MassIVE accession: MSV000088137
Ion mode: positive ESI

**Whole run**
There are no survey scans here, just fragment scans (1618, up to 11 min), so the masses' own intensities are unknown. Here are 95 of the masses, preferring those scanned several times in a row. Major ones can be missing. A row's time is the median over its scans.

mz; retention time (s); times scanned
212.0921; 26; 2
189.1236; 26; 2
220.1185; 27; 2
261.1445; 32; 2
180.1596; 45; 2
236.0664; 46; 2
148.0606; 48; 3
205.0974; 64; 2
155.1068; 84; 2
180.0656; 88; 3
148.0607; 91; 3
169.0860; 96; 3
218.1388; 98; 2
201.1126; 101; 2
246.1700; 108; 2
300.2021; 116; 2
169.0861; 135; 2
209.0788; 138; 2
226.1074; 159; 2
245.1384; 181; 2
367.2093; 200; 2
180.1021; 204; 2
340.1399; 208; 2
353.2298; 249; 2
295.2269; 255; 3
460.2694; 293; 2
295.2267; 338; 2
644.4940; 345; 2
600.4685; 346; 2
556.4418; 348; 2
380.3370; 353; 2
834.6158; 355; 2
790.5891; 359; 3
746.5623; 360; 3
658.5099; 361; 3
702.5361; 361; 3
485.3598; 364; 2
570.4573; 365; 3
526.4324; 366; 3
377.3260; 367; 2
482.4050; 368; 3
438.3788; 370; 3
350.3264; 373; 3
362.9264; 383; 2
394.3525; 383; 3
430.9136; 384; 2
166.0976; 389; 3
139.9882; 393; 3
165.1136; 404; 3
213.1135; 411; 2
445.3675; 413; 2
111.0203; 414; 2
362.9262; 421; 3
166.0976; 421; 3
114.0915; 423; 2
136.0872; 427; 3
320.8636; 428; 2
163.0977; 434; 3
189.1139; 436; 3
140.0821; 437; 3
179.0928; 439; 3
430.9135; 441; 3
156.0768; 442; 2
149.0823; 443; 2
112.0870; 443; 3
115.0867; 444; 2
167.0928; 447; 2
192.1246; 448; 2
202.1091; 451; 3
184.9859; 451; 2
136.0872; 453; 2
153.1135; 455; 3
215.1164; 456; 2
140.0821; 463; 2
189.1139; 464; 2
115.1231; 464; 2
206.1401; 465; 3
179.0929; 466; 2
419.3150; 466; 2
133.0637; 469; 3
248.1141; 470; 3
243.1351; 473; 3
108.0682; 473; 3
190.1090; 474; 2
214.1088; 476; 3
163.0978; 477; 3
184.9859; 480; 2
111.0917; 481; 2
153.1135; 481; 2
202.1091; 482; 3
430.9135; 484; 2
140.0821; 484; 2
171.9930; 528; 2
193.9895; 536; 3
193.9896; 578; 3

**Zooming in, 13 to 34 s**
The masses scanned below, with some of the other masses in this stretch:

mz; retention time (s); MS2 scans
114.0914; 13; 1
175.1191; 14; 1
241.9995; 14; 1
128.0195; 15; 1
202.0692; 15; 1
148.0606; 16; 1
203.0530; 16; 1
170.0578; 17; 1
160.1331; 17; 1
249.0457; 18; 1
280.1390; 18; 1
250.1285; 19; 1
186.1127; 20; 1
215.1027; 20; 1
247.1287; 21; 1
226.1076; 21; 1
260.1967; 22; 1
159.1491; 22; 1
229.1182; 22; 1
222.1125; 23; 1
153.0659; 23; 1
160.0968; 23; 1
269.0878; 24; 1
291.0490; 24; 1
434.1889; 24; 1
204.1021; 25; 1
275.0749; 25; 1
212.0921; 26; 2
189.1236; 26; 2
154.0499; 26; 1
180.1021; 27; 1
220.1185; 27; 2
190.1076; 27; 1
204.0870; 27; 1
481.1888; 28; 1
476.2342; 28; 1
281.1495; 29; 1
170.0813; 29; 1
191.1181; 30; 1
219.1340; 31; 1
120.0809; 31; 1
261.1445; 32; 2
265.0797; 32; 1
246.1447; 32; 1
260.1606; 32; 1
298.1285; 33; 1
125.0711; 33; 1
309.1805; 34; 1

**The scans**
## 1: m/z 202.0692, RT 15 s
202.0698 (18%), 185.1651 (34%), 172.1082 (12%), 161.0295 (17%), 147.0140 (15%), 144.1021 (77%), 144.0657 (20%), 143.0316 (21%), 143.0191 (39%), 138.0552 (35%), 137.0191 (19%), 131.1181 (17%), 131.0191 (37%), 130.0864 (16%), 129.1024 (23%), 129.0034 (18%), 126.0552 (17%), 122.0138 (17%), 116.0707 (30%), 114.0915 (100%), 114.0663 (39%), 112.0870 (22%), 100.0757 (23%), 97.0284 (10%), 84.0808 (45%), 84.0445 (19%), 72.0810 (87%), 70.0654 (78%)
Likely formula C6H13NO5 ([M+Na]+, ion C6H13NNaO5+). A better scan would help confirm this.
Candidates for C6H13NO5 [M+Na]+, with the chance of each:
  Glucosamine, NC1C(O)OC(CO)C(O)C1O: 7%
  2-amino-6-(hydroxymethyl)oxane-3,4,5-triol, NC1OC(CO)C(O)C(O)C1O: 7%
  none of these: 86%
Peak formulas, by exact mass:
  202.0698 = C6H13NNaO5+ precursor
  144.0657 = C6H10NO3+
  143.0316 = C4H8NaO4+ loss of C2H5NO
  126.0552 = C6H8NO2+
  116.0707 = C5H10NO2+ loss of CH3NaO3
  100.0757 = C5H10NO+ loss of CH3NaO4
  97.0284 = C5H5O2+
  84.0808 = C5H10N+ loss of CH3NaO5
  84.0445 = C4H6NO+
  72.0810 = C4H10N+ loss of C2H3NaO5
  70.0654 = C4H8N+ loss of C2H5NaO5

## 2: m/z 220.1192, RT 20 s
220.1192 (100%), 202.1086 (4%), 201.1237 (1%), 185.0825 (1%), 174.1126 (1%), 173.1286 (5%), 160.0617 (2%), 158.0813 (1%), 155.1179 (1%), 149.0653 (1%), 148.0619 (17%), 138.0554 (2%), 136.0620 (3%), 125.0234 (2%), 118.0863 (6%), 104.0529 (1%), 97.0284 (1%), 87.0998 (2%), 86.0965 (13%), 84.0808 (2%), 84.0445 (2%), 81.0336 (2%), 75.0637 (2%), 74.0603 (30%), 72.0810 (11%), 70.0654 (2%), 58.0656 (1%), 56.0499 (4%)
Ion formula probably C10H14N5O+.
Peak formulas, by exact mass:
  220.1192 = C10H14N5O+ precursor
  202.1086 = C10H12N5+ loss of H2O
  160.0617 = C7H6N5+ loss of C3H8O
  148.0619 = C6H6N5+ loss of C4H8O
  136.0620 = C5H6N5+ loss of C5H8O
  84.0808 = C5H10N+ loss of C5H4N4O
  84.0445 = C4H6NO+ loss of C6H8N4
  81.0336 = C5H5O+ loss of C5H9N5
  74.0603 = C3H8NO+ loss of C7H6N4
  72.0810 = C4H10N+ loss of C6H4N4O
  70.0654 = C4H8N+ loss of C6H6N4O
  56.0499 = C3H6N+ loss of C7H8N4O

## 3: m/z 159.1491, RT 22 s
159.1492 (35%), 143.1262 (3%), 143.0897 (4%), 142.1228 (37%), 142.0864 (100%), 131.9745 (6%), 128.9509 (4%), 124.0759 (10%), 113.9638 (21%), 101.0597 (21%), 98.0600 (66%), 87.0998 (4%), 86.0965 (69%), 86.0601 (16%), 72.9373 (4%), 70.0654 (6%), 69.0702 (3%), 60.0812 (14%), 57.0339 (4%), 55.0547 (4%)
Likely formula C8H18N2O ([M+H]+, ion C8H19N2O+). Some main peaks are unassigned, so the spectrum may be mixed.

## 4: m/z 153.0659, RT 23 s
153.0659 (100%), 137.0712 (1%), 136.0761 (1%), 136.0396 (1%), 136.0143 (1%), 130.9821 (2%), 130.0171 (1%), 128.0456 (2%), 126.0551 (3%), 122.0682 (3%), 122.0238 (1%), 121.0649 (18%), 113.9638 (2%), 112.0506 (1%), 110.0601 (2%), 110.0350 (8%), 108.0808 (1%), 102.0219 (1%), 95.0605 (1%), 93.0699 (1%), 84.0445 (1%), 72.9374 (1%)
The ion is C7H9N2O2+.

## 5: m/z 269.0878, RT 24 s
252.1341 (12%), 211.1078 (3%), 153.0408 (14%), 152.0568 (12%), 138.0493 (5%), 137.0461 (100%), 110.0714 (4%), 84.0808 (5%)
Tentatively Inosine, O=c1nc[nH]c2c1ncn2C1OC(CO)C(O)C1O (C10H12N4O5, [M+H]+). Class: Purine nucleosides.
Candidates for C10H12N4O5 [M+H]+, with the chance of each:
  Inosine, O=c1nc[nH]c2c1ncn2C1OC(CO)C(O)C1O: 67%
  Allopurinol riboside, OCC1OC(n2ncc3c(O)ncnc32)C(O)C1O: 4%
  none of these: 29%
Peak formulas, by exact mass:
  153.0408 = C5H5N4O2+ loss of C5H8O3
  137.0461 = C5H5N4O+ loss of C5H8O4
  84.0808 = C5H10N+ loss of C5H3N3O5

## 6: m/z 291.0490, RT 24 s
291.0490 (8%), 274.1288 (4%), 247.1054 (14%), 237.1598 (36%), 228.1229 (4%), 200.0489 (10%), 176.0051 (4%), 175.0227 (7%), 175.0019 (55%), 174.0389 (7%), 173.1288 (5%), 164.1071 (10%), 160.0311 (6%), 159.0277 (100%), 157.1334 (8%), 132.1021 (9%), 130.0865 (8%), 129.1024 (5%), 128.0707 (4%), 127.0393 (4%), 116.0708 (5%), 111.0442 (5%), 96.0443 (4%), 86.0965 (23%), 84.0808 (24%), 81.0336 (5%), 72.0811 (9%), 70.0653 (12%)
Tentatively Deoxyinosine, O=c1[nH]cnc2c1ncn2C1CC(O)C(CO)O1 or a related isomer (C10H12N4O4, [M+K]+). This ion alone may not settle the call.
Peak formulas, by exact mass:
  291.0490 = C10H12KN4O4+ precursor
  127.0393 = C6H7O3+ loss of C4H5KN4O
  116.0708 = C5H10NO2+ loss of C5H2KN3O2
  111.0442 = C6H7O2+ loss of C4H5KN4O2
  84.0808 = C5H10N+
  81.0336 = C5H5O+
  72.0811 = C4H10N+
  70.0653 = C4H8N+

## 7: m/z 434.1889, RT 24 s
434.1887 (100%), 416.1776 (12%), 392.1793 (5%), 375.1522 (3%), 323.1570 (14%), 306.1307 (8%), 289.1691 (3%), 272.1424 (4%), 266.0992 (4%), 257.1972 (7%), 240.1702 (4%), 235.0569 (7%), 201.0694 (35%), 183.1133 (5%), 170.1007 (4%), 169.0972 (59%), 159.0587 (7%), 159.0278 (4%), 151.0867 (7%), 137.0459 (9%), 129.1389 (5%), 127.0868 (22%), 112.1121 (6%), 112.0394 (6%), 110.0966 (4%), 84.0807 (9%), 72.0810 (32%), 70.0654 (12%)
Likely formula C17H31N5O4S2 ([M+H]+, ion C17H32N5O4S2+).
Peak formulas, by exact mass:
  434.1887 = C17H32N5O4S2+ precursor
  416.1776 = C17H30N5O3S2+ loss of H2O
  392.1793 = C15H30N5O3S2+ loss of C2H2O
  375.1522 = C15H27N4O3S2+ loss of C2H5NO
  323.1570 = C12H27N4O2S2+ loss of C5H5NO2
  306.1307 = C12H24N3O2S2+ loss of C5H8N2O2
  289.1691 = C12H25N4O2S+ loss of C5H7NO2S
  272.1424 = C12H22N3O2S+ loss of C5H10N2O2S
  266.0992 = C9H20N3O2S2+ loss of C8H12N2O2
  257.1972 = C12H25N4O2+ loss of C5H7NO2S2
  240.1702 = C12H22N3O2+ loss of C5H10N2O2S2
  183.1133 = C9H15N2O2+
  169.0972 = C8H13N2O2+
  159.0587 = C6H11N2OS+
  151.0867 = C8H11N2O+
  129.1389 = C7H17N2+
  127.0868 = C6H11N2O+
  112.1121 = C7H14N+
  112.0394 = C5H6NO2+
  110.0966 = C7H12N+
  84.0807 = C5H10N+
  72.0810 = C4H10N+
  70.0654 = C4H8N+

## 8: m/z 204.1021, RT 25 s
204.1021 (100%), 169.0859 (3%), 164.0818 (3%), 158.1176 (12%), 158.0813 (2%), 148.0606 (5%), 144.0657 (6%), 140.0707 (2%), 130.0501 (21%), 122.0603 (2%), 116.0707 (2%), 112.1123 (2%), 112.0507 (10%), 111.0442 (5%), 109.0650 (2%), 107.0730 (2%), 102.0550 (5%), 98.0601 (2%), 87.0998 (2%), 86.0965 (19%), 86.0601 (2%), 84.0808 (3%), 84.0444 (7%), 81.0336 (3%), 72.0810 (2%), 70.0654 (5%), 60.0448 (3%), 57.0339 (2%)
Ion formula probably C12H14NO2+. A better scan would help confirm this.

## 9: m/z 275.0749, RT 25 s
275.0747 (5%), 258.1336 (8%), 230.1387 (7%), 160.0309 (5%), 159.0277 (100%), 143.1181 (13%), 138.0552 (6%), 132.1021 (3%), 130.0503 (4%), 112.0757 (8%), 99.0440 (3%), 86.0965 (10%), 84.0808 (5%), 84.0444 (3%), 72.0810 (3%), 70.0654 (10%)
Comes out with scan 6, and together they fit one molecule, C10H12N4O4, as [M+K]+ there and [M+Na]+ here. [M+Na]+ of C10H12N4O4, probably Deoxyinosine, O=c1[nH]cnc2c1ncn2C1CC(O)C(CO)O1. Class: Purine nucleosides.
Candidates for C10H12N4O4 [M+Na]+, with the chance of each:
  Deoxyinosine, O=c1[nH]cnc2c1ncn2C1CC(O)C(CO)O1: 73%
  none of these: 27%
Peak formulas, by exact mass:
  275.0747 = C10H12N4NaO4+ precursor
  159.0277 = C5H4N4NaO+ loss of C5H8O3
  138.0552 = C7H8NO2+ loss of C3H4N3NaO2
  112.0757 = C6H10NO+ loss of C4H2N3NaO3
  84.0808 = C5H10N+ loss of C5H2N3NaO4
  70.0654 = C4H8N+

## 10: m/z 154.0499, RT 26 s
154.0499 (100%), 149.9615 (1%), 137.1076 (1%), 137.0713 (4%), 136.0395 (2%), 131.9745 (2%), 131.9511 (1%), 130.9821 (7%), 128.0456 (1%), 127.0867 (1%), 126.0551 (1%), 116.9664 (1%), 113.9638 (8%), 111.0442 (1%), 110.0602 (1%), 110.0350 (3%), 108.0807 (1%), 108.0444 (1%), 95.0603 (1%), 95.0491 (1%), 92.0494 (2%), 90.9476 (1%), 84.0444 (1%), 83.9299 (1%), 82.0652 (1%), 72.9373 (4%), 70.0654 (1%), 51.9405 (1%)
Likely formula C7H7NO3 ([M+H]+, ion C7H8NO3+).

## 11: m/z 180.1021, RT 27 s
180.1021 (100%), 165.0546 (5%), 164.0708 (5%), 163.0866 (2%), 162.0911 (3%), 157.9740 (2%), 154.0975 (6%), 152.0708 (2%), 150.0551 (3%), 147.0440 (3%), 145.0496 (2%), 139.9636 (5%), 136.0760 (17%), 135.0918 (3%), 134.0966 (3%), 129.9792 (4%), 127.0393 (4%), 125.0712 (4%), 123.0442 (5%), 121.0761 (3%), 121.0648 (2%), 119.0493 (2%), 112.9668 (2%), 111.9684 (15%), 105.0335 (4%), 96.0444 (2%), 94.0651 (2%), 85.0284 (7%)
Precursor loses H2O to 162.0911, C2H4 to 152.0708, CH2O2 to 134.0966. Low-mass fragments fit 162.0911 C10H12NO+, 152.0708 C8H10NO2+, 136.0760 C8H10NO+, 135.0918 C8H11N2+, 134.0966 C9H12N+, 125.0712 C6H9N2O+, 123.0442 C7H7O2+, 121.0761 C7H9N2+, 121.0648 C8H9O+, 96.0444 C5H6NO+, 94.0651 C6H8N+, 85.0284 C4H5O2+.

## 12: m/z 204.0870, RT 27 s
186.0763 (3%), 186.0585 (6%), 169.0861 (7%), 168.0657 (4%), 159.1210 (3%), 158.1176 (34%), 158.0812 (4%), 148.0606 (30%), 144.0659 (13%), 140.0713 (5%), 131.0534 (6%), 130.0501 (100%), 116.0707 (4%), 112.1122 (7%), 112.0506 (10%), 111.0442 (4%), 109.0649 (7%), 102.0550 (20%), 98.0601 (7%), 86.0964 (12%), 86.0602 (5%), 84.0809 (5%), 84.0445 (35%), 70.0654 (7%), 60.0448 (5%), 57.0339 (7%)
Tentatively 2-(propanoylamino)pentanedioic acid, CCC(=O)NC(CCC(=O)O)C(=O)O or a related isomer (C8H13NO5, [M+H]+).
Candidates for C8H13NO5 [M+H]+, with the chance of each:
  2-(propanoylamino)pentanedioic acid, CCC(=O)NC(CCC(=O)O)C(=O)O: 42%
  none of these: 58%
Peak formulas, by exact mass:
  148.0606 = C5H10NO4+ loss of C3H4O
  144.0659 = C6H10NO3+ loss of C2H4O2
  140.0713 = C7H10NO2+ loss of CH2O2 + H2O
  130.0501 = C5H8NO3+ loss of C3H6O2
  116.0707 = C5H10NO2+ loss of C3H4O3
  111.0442 = C6H7O2+ loss of C2H7NO3
  109.0649 = C7H9O+ loss of CH5NO4
  102.0550 = C4H8NO2+ loss of C4H6O3
  98.0601 = C5H8NO+ loss of C3H6O4
  86.0964 = C5H12N+ loss of C3H2O5
  86.0602 = C4H8NO+ loss of C4H6O4
  84.0809 = C5H10N+ loss of C3H4O5
  84.0445 = C4H6NO+ loss of C4H8O4
  70.0654 = C4H8N+ loss of C4H6O5
  60.0448 = C2H6NO+ loss of C6H8O4
  57.0339 = C3H5O+ loss of C5H9NO4

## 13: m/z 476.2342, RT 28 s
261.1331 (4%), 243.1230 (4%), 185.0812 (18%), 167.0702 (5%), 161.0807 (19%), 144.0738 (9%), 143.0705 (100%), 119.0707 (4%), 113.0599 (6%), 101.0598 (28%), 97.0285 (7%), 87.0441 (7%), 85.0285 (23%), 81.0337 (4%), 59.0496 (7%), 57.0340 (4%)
Likely formula C18H34O13 ([M+NH4]+, ion C18H38NO13+).
Peak formulas, by exact mass:
  261.1331 = C12H21O6+
  243.1230 = C12H19O5+
  185.0812 = C9H13O4+
  167.0702 = C9H11O3+
  161.0807 = C7H13O4+
  143.0705 = C7H11O3+
  119.0707 = C5H11O3+
  113.0599 = C6H9O2+
  101.0598 = C5H9O2+
  97.0285 = C5H5O2+
  87.0441 = C4H7O2+
  85.0285 = C4H5O2+
  81.0337 = C5H5O+
  59.0496 = C3H7O+
  57.0340 = C3H5O+

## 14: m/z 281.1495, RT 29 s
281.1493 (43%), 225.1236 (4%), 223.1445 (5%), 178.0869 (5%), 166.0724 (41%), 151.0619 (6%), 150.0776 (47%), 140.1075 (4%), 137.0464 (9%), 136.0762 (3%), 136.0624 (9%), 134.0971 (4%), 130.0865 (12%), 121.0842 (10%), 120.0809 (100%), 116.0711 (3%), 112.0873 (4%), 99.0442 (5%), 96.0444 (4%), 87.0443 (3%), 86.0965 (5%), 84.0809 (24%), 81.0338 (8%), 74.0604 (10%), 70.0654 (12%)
Likely formula C14H20N2O4 ([M+H]+, ion C14H21N2O4+). Class: Carboxylic acids and derivatives. A better scan would help confirm this.
Candidates for C14H20N2O4 [M+H]+, with the chance of each:
  Val-Tyr, CC(C)C(N)C(=O)NC(Cc1ccc(O)cc1)C(=O)O: 17%
  Tyrosyl-Valine, CC(C)C(NC(=O)C(N)Cc1ccc(O)cc1)C(=O)O: 9%
  none of these: 74%
Peak formulas, by exact mass:
  281.1493 = C14H21N2O4+ precursor
  223.1445 = C12H19N2O2+ loss of C2H2O2
  178.0869 = C10H12NO2+ loss of C4H9NO2
  140.1075 = C8H14NO+ loss of C6H7NO3
  130.0865 = C6H12NO2+ loss of C8H9NO2
  120.0809 = C8H10N+ loss of C6H11NO4
  99.0442 = C5H7O2+ loss of C9H14N2O2
  96.0444 = C5H6NO+ loss of C9H15NO3
  86.0965 = C5H12N+ loss of C9H9NO4
  84.0809 = C5H10N+ loss of C9H11NO4
  81.0338 = C5H5O+
  74.0604 = C3H8NO+
  70.0654 = C4H8N+

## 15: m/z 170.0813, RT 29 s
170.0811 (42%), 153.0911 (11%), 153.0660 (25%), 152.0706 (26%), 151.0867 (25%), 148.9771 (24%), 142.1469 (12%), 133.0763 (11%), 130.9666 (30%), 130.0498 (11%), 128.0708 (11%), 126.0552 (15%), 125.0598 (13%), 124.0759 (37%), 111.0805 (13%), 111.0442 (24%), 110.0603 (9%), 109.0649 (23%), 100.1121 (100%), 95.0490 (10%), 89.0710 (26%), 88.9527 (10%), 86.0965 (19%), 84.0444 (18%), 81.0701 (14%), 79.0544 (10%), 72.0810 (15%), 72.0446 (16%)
Ion formula probably C8H12NO3+.

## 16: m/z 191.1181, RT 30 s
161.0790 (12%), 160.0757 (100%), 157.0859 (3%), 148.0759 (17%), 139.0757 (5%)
[M+H]+ of C11H14N2O, probably N-Methylserotonin, CNCCc1c[nH]c2ccc(O)cc12. Class: Indoles and derivatives.
Candidates for C11H14N2O [M+H]+, with the chance of each:
  N-Methylserotonin, CNCCc1c[nH]c2ccc(O)cc12: 77%
  none of these: 23%
Peak formulas, by exact mass:
  160.0757 = C10H10NO+ loss of CH5N
  148.0759 = C9H10NO+ loss of C2H5N

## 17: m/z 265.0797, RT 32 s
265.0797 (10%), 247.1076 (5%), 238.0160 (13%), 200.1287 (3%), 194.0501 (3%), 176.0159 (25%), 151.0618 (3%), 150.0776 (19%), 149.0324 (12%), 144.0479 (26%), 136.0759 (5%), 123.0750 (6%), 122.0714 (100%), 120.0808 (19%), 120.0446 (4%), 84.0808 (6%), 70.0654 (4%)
The ion is C10H14N2NaO5+.

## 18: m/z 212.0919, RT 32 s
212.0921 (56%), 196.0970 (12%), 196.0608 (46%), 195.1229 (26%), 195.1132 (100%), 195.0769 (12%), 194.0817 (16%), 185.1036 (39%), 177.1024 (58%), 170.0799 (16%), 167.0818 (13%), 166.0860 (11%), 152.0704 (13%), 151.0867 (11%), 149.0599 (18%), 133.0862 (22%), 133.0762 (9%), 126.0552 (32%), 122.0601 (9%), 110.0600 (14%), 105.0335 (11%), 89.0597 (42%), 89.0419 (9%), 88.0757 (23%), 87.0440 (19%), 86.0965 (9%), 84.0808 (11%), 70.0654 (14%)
Ion formula probably C10H14NO4+.

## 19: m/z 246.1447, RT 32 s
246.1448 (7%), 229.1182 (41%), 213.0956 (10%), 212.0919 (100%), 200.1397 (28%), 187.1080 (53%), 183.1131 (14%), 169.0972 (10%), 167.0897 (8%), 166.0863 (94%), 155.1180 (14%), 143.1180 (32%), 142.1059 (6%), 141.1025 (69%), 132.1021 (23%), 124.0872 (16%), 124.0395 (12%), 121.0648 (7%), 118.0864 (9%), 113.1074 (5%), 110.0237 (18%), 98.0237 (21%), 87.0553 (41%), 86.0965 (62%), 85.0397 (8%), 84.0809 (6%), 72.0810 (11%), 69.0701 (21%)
Likely formula C10H19N3O4 ([M+H]+, ion C10H20N3O4+). Class: Carboxylic acids and derivatives.
Candidates for C10H19N3O4 [M+H]+, with the chance of each:
  Asparaginyl-Isoleucine, CCC(C)C(NC(=O)C(N)CC(N)=O)C(=O)O: 18%
  Asn-Leu, CC(C)CC(NC(=O)C(N)CC(N)=O)C(=O)O: 4%
  none of these: 78%
Peak formulas, by exact mass:
  246.1448 = C10H20N3O4+ precursor
  229.1182 = C10H17N2O4+ loss of NH3
  200.1397 = C9H18N3O2+ loss of CH2O2
  187.1080 = C8H15N2O3+ loss of C2H5NO
  183.1131 = C9H15N2O2+ loss of CH5NO2
  169.0972 = C8H13N2O2+ loss of C2H7NO2
  166.0863 = C9H12NO2+
  155.1180 = C8H15N2O+ loss of C2H5NO3
  143.1180 = C7H15N2O+ loss of C3H5NO3
  141.1025 = C7H13N2O+ loss of C3H7NO3
  132.1021 = C6H14NO2+ loss of C4H6N2O2
  124.0872 = C6H10N3+ loss of C4H10O4
  124.0395 = C6H6NO2+
  121.0648 = C8H9O+
  118.0864 = C5H12NO2+ loss of C5H8N2O2
  113.1074 = C6H13N2+ loss of C4H7NO4
  110.0237 = C5H4NO2+
  98.0237 = C4H4NO2+ loss of C6H16N2O2
  87.0553 = C3H7N2O+ loss of C7H13NO3
  86.0965 = C5H12N+ loss of C5H8N2O4
  85.0397 = C3H5N2O+ loss of C7H15NO3
  84.0809 = C5H10N+ loss of C5H10N2O4
  72.0810 = C4H10N+ loss of C6H10N2O4
  69.0701 = C5H9+ loss of C5H11N3O4

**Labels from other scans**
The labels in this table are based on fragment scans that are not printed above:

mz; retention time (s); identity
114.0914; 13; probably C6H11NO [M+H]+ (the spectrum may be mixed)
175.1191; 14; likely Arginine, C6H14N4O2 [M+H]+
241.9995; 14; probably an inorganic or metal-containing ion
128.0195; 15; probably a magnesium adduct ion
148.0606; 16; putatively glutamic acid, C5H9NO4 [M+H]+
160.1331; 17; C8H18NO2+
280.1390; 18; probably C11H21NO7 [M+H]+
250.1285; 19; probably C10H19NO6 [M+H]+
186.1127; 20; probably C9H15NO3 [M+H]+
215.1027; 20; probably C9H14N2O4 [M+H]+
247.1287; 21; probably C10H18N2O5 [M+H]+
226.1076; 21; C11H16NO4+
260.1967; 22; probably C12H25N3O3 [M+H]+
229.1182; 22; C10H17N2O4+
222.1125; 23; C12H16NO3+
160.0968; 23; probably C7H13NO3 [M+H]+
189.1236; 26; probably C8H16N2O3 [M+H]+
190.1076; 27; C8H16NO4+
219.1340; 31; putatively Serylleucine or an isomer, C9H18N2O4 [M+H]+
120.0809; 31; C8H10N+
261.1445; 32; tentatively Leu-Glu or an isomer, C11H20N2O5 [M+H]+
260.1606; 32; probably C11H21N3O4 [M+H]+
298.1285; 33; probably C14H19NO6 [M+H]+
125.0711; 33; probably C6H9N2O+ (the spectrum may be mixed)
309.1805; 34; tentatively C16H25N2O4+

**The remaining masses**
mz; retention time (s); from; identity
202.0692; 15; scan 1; probably C6H13NO5 [M+Na]+
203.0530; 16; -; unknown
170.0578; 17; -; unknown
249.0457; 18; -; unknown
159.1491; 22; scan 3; probably C8H18N2O [M+H]+ (the spectrum may be mixed)
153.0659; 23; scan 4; probably C7H9N2O2+
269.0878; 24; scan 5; tentatively Inosine, C10H12N4O5 [M+H]+
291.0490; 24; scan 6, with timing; probably [M+K]+ of the molecule that gives 275.0749 (likely Deoxyinosine)
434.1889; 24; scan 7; probably C17H31N5O4S2 [M+H]+
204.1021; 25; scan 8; tentatively C12H14NO2+
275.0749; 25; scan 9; likely Deoxyinosine, C10H12N4O4 [M+Na]+
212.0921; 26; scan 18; tentatively C10H14NO4+
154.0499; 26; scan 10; probably C7H7NO3 [M+H]+
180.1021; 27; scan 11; unknown
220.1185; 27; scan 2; tentatively C10H14N5O+
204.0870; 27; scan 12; tentatively 2-(propanoylamino)pentanedioic acid or an isomer, C8H13NO5 [M+H]+
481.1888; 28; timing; probably [M+Na]+ of the molecule that gives 476.2342 (C18H34O13)
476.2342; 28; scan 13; probably C18H34O13 [M+NH4]+
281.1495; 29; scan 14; probably C14H20N2O4 [M+H]+
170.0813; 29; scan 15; tentatively C8H12NO3+
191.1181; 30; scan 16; likely N-Methylserotonin, C11H14N2O [M+H]+
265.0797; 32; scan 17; probably C10H14N2NaO5+
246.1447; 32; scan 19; probably C10H19N3O4 [M+H]+

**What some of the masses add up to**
- At 25 s, 2 masses probably come from one molecule, likely Deoxyinosine (C10H12N4O4): 275.0749 [M+Na]+ and 291.0490 [M+K]+.
- At 28 s, 2 masses probably come from one molecule, C18H34O13: 476.2342 [M+NH4]+ and 481.1888 [M+Na]+.